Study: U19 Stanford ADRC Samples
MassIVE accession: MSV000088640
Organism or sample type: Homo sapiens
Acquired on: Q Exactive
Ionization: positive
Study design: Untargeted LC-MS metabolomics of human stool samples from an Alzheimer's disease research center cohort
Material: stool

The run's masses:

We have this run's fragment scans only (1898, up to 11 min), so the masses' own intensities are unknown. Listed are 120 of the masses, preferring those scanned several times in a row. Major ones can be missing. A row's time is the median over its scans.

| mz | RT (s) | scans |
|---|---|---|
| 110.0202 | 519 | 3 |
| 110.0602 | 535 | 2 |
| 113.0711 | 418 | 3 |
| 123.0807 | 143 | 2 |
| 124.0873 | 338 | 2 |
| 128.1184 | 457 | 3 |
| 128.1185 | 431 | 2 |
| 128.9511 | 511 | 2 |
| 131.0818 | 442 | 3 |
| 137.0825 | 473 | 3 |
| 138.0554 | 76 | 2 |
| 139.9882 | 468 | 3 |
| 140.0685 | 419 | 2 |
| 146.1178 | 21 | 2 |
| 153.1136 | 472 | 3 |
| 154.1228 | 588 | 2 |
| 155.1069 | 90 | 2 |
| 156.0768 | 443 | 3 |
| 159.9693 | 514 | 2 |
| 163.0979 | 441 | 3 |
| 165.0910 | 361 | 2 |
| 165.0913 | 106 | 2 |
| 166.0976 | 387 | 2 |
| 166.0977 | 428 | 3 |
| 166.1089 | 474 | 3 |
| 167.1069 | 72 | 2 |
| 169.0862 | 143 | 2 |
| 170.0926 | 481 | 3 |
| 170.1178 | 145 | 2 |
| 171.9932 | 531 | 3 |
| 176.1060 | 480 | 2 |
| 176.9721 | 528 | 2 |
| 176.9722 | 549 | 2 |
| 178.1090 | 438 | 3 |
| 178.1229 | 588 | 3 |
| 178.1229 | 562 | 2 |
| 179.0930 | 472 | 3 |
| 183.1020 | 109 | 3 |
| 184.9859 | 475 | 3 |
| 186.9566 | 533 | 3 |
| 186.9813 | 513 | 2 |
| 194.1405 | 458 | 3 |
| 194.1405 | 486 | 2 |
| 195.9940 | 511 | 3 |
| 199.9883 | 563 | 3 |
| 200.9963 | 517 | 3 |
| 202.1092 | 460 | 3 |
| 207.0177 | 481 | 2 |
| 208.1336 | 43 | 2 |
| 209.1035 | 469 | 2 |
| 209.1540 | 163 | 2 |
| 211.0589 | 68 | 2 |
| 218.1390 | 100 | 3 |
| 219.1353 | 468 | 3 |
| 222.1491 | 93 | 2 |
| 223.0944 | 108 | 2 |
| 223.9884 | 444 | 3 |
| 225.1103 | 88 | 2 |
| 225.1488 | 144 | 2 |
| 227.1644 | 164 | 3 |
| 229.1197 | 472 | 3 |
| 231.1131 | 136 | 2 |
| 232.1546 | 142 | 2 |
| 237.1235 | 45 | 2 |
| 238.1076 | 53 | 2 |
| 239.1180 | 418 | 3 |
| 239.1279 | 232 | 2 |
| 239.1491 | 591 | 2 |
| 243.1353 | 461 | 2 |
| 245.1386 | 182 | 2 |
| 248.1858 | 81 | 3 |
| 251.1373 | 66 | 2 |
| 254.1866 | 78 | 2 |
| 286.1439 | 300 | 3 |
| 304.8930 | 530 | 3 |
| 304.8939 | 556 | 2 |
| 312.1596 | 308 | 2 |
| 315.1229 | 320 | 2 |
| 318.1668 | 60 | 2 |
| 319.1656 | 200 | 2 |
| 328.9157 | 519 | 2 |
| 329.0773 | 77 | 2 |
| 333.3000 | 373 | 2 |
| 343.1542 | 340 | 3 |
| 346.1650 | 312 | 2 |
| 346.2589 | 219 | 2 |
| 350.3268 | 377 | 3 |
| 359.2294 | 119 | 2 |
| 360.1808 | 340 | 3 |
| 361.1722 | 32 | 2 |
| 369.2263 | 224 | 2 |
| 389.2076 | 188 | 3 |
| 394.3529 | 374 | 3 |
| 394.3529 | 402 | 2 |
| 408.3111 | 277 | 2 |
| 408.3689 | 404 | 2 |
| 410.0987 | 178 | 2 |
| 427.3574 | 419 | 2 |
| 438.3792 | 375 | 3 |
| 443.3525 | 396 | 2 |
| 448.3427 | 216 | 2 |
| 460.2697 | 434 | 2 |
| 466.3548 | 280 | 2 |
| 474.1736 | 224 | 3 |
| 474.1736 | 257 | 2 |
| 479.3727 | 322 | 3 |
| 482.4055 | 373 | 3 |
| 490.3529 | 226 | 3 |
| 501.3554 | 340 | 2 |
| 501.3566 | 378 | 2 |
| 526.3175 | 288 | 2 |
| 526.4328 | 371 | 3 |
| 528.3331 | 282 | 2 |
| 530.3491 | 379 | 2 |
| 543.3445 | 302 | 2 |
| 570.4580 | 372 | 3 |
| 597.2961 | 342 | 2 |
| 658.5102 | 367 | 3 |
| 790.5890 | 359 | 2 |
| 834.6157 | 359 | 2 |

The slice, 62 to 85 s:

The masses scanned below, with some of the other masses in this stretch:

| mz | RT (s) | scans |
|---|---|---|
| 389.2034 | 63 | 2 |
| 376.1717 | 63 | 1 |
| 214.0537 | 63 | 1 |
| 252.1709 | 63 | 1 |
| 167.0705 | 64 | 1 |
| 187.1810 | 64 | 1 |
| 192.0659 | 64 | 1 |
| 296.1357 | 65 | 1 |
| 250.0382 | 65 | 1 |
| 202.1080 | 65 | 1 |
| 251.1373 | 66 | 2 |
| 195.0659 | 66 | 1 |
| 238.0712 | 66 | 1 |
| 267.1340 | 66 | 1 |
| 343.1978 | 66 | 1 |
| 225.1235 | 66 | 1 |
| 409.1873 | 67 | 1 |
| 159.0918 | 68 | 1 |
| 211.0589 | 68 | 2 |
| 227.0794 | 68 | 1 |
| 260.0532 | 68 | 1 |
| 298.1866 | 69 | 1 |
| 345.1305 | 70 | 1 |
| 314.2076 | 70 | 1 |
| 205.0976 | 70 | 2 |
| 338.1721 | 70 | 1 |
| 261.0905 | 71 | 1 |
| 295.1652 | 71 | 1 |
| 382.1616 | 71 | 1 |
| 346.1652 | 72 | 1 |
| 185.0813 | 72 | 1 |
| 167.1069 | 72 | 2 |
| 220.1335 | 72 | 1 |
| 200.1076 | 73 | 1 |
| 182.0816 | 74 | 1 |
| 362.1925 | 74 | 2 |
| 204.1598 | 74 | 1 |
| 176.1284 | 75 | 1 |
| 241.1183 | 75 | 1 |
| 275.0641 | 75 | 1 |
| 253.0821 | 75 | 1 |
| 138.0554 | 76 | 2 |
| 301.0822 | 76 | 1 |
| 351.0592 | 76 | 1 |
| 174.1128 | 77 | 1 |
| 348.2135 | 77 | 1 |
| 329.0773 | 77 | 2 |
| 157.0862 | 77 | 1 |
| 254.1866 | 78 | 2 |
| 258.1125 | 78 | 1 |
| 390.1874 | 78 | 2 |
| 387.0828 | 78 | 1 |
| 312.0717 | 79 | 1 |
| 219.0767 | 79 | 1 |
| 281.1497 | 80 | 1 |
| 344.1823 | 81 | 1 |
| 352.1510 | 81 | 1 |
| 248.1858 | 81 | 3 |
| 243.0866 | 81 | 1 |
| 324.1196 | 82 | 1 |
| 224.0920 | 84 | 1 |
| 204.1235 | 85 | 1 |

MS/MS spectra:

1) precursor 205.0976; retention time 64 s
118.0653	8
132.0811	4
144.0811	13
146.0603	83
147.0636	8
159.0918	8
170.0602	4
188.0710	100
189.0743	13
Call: [M+H]+ of Tryptophan (C11H12N2O2); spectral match. NC(Cc1c[nH]c2ccccc12)C(=O)O Alternative with the same formula: O=C(O)CNCc1c[nH]c2ccccc12.

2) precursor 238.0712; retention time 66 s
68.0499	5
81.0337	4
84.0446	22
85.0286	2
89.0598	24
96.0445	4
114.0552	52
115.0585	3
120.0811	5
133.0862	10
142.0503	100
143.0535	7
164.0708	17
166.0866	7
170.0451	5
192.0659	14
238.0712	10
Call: Losses from the precursor: CH2O2 to 192.0659, C2H2O3 to 164.0708. Tentatively O=C(CN1C(=O)CCC1C(=O)O)c1ccco1 (C11H11NO5, [M+H]+).
Chance of each structure for C11H11NO5 [M+H]+:
  0.70 O=C(CN1C(=O)CCC1C(=O)O)c1ccco1
  0.30 none of these

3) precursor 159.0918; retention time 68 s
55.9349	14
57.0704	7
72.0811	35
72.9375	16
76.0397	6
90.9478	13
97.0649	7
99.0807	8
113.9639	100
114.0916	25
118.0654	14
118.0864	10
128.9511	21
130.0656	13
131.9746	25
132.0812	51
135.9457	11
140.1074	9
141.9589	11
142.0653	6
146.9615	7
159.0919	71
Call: Losses from the precursor: HCN to 132.0812. Ion formula probably C10H11N2+. Some main peaks are unassigned, so the spectrum may be mixed.

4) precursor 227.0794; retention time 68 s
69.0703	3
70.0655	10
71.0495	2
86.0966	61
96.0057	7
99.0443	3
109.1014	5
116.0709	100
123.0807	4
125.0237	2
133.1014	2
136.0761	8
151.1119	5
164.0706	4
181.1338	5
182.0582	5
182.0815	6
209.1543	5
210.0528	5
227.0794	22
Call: Elutes with scan 1, and together they fit one molecule, C11H12N2O2, as [M+H]+ there and [M+Na]+ here. Tentatively Tryptophan, NC(Cc1c[nH]c2ccccc12)C(=O)O (C11H12N2O2, [M+Na]+).
Chance of each structure for C11H12N2O2 [M+Na]+:
  0.56 Tryptophan, NC(Cc1c[nH]c2ccccc12)C(=O)O
  0.44 none of these

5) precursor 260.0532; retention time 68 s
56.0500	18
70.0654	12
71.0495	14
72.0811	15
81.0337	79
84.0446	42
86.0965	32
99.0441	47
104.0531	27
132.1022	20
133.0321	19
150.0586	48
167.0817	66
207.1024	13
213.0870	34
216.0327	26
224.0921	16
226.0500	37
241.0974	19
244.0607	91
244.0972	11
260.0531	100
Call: Comes out with scan 2, and together they fit one molecule, C11H11NO5, as [M+H]+ there and [M+Na]+ here. That would make the ion C11H11NNaO5+.

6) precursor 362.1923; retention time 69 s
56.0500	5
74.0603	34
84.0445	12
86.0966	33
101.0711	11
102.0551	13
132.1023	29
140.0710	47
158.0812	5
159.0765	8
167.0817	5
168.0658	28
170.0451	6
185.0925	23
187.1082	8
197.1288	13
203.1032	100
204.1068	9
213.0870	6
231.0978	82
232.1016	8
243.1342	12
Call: Likely formula C15H27N3O7 ([M+H]+, ion C15H28N3O7+).
Chance of each structure for C15H27N3O7 [M+H]+:
  0.25 Thr-Glu-Leu, CC(C)CC(NC(=O)C(CCC(=O)O)NC(=O)C(N)C(C)O)C(=O)O
  0.09 Thr-Glu-Ile, CCC(C)C(NC(=O)C(CCC(=O)O)NC(=O)C(N)C(C)O)C(=O)O
  0.66 none of these

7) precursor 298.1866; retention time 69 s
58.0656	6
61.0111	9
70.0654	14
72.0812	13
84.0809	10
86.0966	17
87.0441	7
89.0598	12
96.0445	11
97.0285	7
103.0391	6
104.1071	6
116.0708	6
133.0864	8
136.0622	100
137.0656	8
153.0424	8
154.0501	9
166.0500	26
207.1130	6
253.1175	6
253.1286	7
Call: Ion formula probably C12H28NO7+. This scan alone may not settle the call. Some main peaks are unassigned, so the spectrum may be mixed.

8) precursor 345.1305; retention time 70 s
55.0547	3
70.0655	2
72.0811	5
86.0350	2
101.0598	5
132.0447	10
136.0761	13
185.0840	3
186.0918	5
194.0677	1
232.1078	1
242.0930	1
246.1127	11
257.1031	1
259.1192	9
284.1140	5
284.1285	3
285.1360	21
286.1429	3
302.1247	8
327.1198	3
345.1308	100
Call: Losses from the precursor: H2O to 327.1198, HNCO to 302.1247. Small ions: 136.0761 C8H10NO+, 101.0598 C5H9O2+, 72.0811 C4H10N+, 70.0655 C4H8N+, 55.0547 C4H7+. Often a marker: 136.0761 (tyrosine immonium); isomers are possible. No confident formula. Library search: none.

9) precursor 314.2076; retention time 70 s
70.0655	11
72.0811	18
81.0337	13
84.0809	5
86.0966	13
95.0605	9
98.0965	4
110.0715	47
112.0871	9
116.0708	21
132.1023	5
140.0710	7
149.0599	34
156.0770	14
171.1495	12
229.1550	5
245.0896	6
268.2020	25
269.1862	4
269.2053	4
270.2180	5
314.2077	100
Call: Losses from the precursor: CO2 to 270.2180, CH2O2 to 268.2020. Likely formula C15H27N3O4 ([M+H]+, ion C15H28N3O4+).

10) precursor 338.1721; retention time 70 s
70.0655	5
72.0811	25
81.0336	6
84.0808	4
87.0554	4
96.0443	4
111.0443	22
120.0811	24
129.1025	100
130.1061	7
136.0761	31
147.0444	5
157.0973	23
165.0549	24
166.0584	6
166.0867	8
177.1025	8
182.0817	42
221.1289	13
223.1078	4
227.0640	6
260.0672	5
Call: Likely formula C16H23N3O5 ([M+H]+, ion C16H24N3O5+).
Chance of each structure for C16H23N3O5 [M+H]+:
  0.19 Gly-Val-Tyr, CC(C)C(NC(=O)CN)C(=O)NC(Cc1ccc(O)cc1)C(=O)O
  0.04 Val-Gly-Tyr, CC(C)C(N)C(=O)NCC(=O)NC(Cc1ccc(O)cc1)C(=O)O
  0.77 none of these

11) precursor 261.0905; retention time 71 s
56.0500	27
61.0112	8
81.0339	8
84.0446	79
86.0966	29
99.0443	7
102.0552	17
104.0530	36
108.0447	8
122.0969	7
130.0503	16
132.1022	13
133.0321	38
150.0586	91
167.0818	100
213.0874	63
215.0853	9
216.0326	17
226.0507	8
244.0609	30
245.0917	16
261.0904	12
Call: Likely formula C10H16N2O4S ([M+H]+, ion C10H17N2O4S+). Class: Carboxylic acids and derivatives.

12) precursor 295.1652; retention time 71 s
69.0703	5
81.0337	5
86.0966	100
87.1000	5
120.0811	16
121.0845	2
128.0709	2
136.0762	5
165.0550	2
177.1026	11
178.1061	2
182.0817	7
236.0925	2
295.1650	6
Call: Likely formula C15H22N2O4 ([M+H]+, ion C15H23N2O4+).
Chance of each structure for C15H22N2O4 [M+H]+:
  0.27 Ile-Tyr, CCC(C)C(N)C(=O)NC(Cc1ccc(O)cc1)C(=O)O
  0.11 H-Leu-Tyr-OH, CC(C)CC(N)C(=O)NC(Cc1ccc(O)cc1)C(=O)O
  0.62 none of these

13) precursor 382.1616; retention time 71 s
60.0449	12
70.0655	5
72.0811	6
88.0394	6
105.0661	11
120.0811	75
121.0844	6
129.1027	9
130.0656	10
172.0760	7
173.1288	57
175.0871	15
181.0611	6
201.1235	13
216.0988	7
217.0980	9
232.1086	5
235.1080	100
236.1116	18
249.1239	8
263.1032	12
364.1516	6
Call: [M+H]+ of C17H23N3O7; a weak lead is Asp-Phe-Thr, CC(O)C(NC(=O)C(Cc1ccccc1)NC(=O)C(N)CC(=O)O)C(=O)O or something close to it.

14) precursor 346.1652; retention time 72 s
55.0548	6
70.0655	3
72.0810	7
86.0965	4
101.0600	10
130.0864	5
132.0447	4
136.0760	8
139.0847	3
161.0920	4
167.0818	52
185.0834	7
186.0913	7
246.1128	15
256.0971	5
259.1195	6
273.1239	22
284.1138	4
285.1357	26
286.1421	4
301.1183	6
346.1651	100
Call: The ion is C19H24NO5+. This scan alone may not settle the call.

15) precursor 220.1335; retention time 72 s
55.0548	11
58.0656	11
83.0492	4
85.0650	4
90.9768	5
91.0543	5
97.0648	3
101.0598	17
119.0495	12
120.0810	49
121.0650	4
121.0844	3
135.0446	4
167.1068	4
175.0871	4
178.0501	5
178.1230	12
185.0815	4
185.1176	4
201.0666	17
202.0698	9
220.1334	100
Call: Losses from the precursor: C2H2O to 178.1230. Ion formula probably C13H18NO2+.

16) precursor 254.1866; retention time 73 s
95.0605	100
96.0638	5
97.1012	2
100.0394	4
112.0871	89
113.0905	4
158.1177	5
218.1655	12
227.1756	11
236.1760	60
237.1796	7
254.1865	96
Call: Likely formula C13H23N3O2 ([M+H]+, ion C13H24N3O2+).
Chance of each structure for C13H23N3O2 [M+H]+:
  0.13 CCCCCC(O)CC(=O)NCCc1cnc[nH]1 (in silico)
  0.87 none of these

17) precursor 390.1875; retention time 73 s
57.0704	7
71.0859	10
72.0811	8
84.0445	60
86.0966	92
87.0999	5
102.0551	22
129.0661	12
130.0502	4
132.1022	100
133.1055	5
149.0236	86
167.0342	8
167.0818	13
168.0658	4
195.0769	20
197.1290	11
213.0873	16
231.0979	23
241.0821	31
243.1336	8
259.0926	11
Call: [M+H]+ of C16H27N3O8; a weak lead is Glu-Glu-Leu, CC(C)CC(NC(=O)C(CCC(=O)O)NC(=O)C(N)CCC(=O)O)C(=O)O or something close to it. Class: Polypeptides.
Chance of each structure for C16H27N3O8 [M+H]+:
  0.34 Glu-Glu-Leu, CC(C)CC(NC(=O)C(CCC(=O)O)NC(=O)C(N)CCC(=O)O)C(=O)O
  0.10 Glu-Glu-Ile, CCC(C)C(NC(=O)C(CCC(=O)O)NC(=O)C(N)CCC(=O)O)C(=O)O
  0.56 none of these

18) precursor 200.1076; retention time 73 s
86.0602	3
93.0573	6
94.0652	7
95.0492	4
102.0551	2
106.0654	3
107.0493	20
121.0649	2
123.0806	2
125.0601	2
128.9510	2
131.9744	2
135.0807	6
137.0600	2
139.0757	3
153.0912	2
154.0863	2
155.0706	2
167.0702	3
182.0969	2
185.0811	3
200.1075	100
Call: Likely formula C13H13NO ([M+H]+, ion C13H14NO+).

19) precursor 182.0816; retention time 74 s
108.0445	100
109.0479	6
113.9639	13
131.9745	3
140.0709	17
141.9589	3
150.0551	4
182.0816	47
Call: Losses from the precursor: C2H2O to 140.0709. Likely formula C9H11NO3 ([M+H]+, ion C9H12NO3+).
Chance of each structure for C9H11NO3 [M+H]+:
  0.49 N-(4-hydroxy-3-methoxyphenyl)acetamide, COc1cc(NC(C)=O)ccc1O
  0.51 none of these

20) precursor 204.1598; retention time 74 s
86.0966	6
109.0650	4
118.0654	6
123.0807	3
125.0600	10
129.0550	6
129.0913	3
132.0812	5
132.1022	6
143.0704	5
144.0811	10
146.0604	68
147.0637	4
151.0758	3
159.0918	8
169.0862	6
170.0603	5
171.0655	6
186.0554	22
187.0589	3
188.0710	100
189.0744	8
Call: Ion formula probably C10H22NO3+. This spectrum alone may not be enough to confirm it. Some main peaks are unassigned, so the spectrum may be mixed.

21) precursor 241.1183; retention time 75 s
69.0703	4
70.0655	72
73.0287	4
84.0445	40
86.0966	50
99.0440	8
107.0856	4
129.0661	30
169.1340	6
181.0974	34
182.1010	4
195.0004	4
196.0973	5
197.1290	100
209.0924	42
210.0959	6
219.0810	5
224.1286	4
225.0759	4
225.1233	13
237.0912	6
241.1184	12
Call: Ion formula probably C11H17N2O4+.

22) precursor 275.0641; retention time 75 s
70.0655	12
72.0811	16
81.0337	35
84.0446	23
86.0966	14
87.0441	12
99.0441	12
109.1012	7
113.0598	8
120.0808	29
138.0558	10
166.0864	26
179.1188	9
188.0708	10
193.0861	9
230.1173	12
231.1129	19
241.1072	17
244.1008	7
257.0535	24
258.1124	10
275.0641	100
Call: Likely formula C11H12N2O5 ([M+Na]+, ion C11H12N2NaO5+). This ion alone may not settle the call.

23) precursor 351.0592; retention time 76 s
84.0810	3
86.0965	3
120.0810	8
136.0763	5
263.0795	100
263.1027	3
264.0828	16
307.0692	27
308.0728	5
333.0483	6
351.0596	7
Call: Losses from the precursor: CO2 to 307.0692. Likely formula C16H12N2O6 ([M+Na]+, ion C16H12N2NaO6+). This ion alone may not settle the call.

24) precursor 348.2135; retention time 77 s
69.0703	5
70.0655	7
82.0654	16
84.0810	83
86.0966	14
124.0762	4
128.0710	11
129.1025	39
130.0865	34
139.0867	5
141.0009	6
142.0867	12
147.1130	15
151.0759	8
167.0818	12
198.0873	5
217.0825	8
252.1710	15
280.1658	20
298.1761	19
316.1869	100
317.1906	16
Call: Losses from the precursor: CH4O to 316.1869. Likely formula C15H29N3O6 ([M+H]+, ion C15H30N3O6+).

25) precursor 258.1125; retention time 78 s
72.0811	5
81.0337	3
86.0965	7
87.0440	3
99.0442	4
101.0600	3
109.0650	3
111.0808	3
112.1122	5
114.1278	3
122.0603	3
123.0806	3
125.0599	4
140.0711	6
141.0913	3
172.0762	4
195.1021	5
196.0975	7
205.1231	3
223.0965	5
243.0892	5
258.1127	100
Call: Ion formula probably C15H16NO3+.

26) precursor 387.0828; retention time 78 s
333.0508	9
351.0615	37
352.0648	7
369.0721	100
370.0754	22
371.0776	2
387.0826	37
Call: Losses from the precursor: H2O to 369.0721, 2 H2O to 351.0615. Likely formula C18H14N2O8 ([M+H]+, ion C18H15N2O8+).

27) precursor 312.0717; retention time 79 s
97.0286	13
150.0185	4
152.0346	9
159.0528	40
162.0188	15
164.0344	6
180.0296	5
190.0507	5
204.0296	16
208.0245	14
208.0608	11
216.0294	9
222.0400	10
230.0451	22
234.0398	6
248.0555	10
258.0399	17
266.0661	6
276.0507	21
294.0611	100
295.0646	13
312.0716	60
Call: The ion is C13H14NO8+.

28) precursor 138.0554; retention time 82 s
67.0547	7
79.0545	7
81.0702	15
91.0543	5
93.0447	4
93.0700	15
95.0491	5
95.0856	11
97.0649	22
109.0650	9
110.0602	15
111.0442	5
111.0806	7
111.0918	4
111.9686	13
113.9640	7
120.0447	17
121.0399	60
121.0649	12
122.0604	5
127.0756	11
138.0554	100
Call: Losses from the precursor: H2O to 120.0447, CO to 110.0602. Ion formula probably C7H8NO2+.

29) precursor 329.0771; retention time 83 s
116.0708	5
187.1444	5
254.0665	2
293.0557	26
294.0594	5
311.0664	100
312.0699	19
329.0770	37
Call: Appears at about the same time as scan 23, and the two masses fit one molecule, C16H12N2O6, as [M+Na]+ there and [M+H]+ here. The ion is then C16H13N2O6+.
Chance of each structure for C16H12N2O6 [M+H]+:
  0.16 Actinocin, Cc1c2oc3c(C)ccc(C(=O)O)c3nc-2c(C(=O)O)c(N)c1=O
  0.10 O=C(O)c1cccc(N=CC=Nc2cccc(C(=O)O)c2O)c1O
  0.05 O=C(O)c1cc(N=CC=Nc2ccc(O)c(C(=O)O)c2)ccc1O
  0.04 O=C(O)c1ccc(N=CC=Nc2ccc(C(=O)O)c(O)c2)cc1O
  0.65 none of these

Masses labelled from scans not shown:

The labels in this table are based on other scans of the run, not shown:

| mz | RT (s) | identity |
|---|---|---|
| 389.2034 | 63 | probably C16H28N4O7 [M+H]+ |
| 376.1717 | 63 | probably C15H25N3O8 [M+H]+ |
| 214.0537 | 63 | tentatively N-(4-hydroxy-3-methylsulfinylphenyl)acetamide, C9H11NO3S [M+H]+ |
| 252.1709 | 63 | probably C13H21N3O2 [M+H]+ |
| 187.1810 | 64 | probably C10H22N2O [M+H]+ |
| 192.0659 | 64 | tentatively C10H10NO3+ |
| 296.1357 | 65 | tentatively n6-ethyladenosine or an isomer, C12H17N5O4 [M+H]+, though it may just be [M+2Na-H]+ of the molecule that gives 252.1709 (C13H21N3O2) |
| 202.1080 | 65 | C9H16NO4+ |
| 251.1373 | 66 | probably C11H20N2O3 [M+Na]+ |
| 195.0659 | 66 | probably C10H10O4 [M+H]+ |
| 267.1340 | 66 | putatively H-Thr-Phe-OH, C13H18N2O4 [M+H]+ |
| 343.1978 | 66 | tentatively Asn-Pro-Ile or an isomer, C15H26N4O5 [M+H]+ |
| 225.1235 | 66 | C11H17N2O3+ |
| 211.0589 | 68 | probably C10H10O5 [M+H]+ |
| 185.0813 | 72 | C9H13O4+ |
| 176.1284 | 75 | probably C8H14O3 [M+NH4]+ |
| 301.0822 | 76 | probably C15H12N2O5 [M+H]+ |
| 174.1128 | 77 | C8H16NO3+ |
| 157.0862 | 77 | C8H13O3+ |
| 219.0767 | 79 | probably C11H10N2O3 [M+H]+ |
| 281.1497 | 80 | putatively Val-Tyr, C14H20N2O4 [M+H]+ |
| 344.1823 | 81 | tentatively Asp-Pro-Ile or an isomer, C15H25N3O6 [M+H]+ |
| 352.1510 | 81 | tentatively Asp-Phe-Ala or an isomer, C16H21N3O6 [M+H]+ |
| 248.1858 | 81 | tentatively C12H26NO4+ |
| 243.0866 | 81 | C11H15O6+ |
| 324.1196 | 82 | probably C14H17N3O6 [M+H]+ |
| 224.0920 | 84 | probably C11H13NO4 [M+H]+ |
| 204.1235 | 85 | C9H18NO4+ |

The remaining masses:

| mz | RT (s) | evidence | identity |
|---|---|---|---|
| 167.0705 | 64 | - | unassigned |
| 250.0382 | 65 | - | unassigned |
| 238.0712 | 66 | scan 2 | tentatively O=C(CN1C(=O)CCC1C(=O)O)c1ccco1, C11H11NO5 [M+H]+ |
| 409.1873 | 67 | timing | probably [2M+H]+ of the molecule that gives 205.0976 (putatively Tryptophan or an isomer) |
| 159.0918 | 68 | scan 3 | tentatively C10H11N2+ (the spectrum may be mixed) |
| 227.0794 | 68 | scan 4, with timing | probably [M+Na]+ of the molecule that gives 205.0976 (putatively Tryptophan or an isomer) |
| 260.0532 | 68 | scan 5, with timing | probably [M+Na]+ of the molecule that gives 238.0712 (tentatively O=C(CN1C(=O)CCC1C(=O)O)c1ccco1) |
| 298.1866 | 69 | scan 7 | tentatively C12H28NO7+ (the spectrum may be mixed) |
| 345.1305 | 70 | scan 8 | unassigned |
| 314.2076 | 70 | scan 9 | probably C15H27N3O4 [M+H]+ |
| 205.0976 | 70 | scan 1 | putatively Tryptophan or an isomer, C11H12N2O2 [M+H]+ |
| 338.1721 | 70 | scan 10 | probably C16H23N3O5 [M+H]+ |
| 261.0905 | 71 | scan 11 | probably C10H16N2O4S [M+H]+ |
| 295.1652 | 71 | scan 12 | probably C15H22N2O4 [M+H]+ |
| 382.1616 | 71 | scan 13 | tentatively Asp-Phe-Thr or an isomer, C17H23N3O7 [M+H]+ |
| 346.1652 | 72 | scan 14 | probably C19H24NO5+ |
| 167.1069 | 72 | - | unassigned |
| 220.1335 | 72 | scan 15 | tentatively C13H18NO2+ |
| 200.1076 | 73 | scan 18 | probably C13H13NO [M+H]+ |
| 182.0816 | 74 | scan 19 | probably C9H11NO3 [M+H]+ |
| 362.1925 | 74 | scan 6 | probably C15H27N3O7 [M+H]+ |
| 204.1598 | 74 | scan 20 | tentatively C10H22NO3+ (the spectrum may be mixed) |
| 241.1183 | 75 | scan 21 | tentatively C11H17N2O4+ |
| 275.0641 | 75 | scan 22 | probably C11H12N2O5 [M+Na]+ |
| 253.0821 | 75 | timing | probably [M+H]+ of the molecule that gives 275.0641 (C11H12N2O5) |
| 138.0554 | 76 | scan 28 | tentatively C7H8NO2+ |
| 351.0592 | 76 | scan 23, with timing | probably [M+Na]+ of the molecule that gives 329.0773 (C16H12N2O6) |
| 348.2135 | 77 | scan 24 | probably C15H29N3O6 [M+H]+ |
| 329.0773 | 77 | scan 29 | probably C16H12N2O6 [M+H]+ |
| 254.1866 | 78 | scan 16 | probably C13H23N3O2 [M+H]+ |
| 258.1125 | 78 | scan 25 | tentatively C15H16NO3+ |
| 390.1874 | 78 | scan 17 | tentatively Glu-Glu-Leu or an isomer, C16H27N3O8 [M+H]+ |
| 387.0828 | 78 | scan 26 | probably C18H14N2O8 [M+H]+ |
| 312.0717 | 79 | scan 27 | C13H14NO8+ |

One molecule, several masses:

- At 66 s, 2 masses probably come from one molecule, tentatively O=C(CN1C(=O)CCC1C(=O)O)c1ccco1 (C11H11NO5): 238.0712 [M+H]+ and 260.0532 [M+Na]+.
- At 70 s, 3 masses probably come from one molecule, putatively Tryptophan or an isomer (C11H12N2O2): 205.0976 [M+H]+, 227.0794 [M+Na]+ and 409.1873 [2M+H]+.
- At 75 s, 2 masses probably come from one molecule, C11H12N2O5: 275.0641 [M+Na]+ and 253.0821 [M+H]+.
- At 77 s, 2 masses probably come from one molecule, C16H12N2O6: 329.0773 [M+H]+ and 351.0592 [M+Na]+.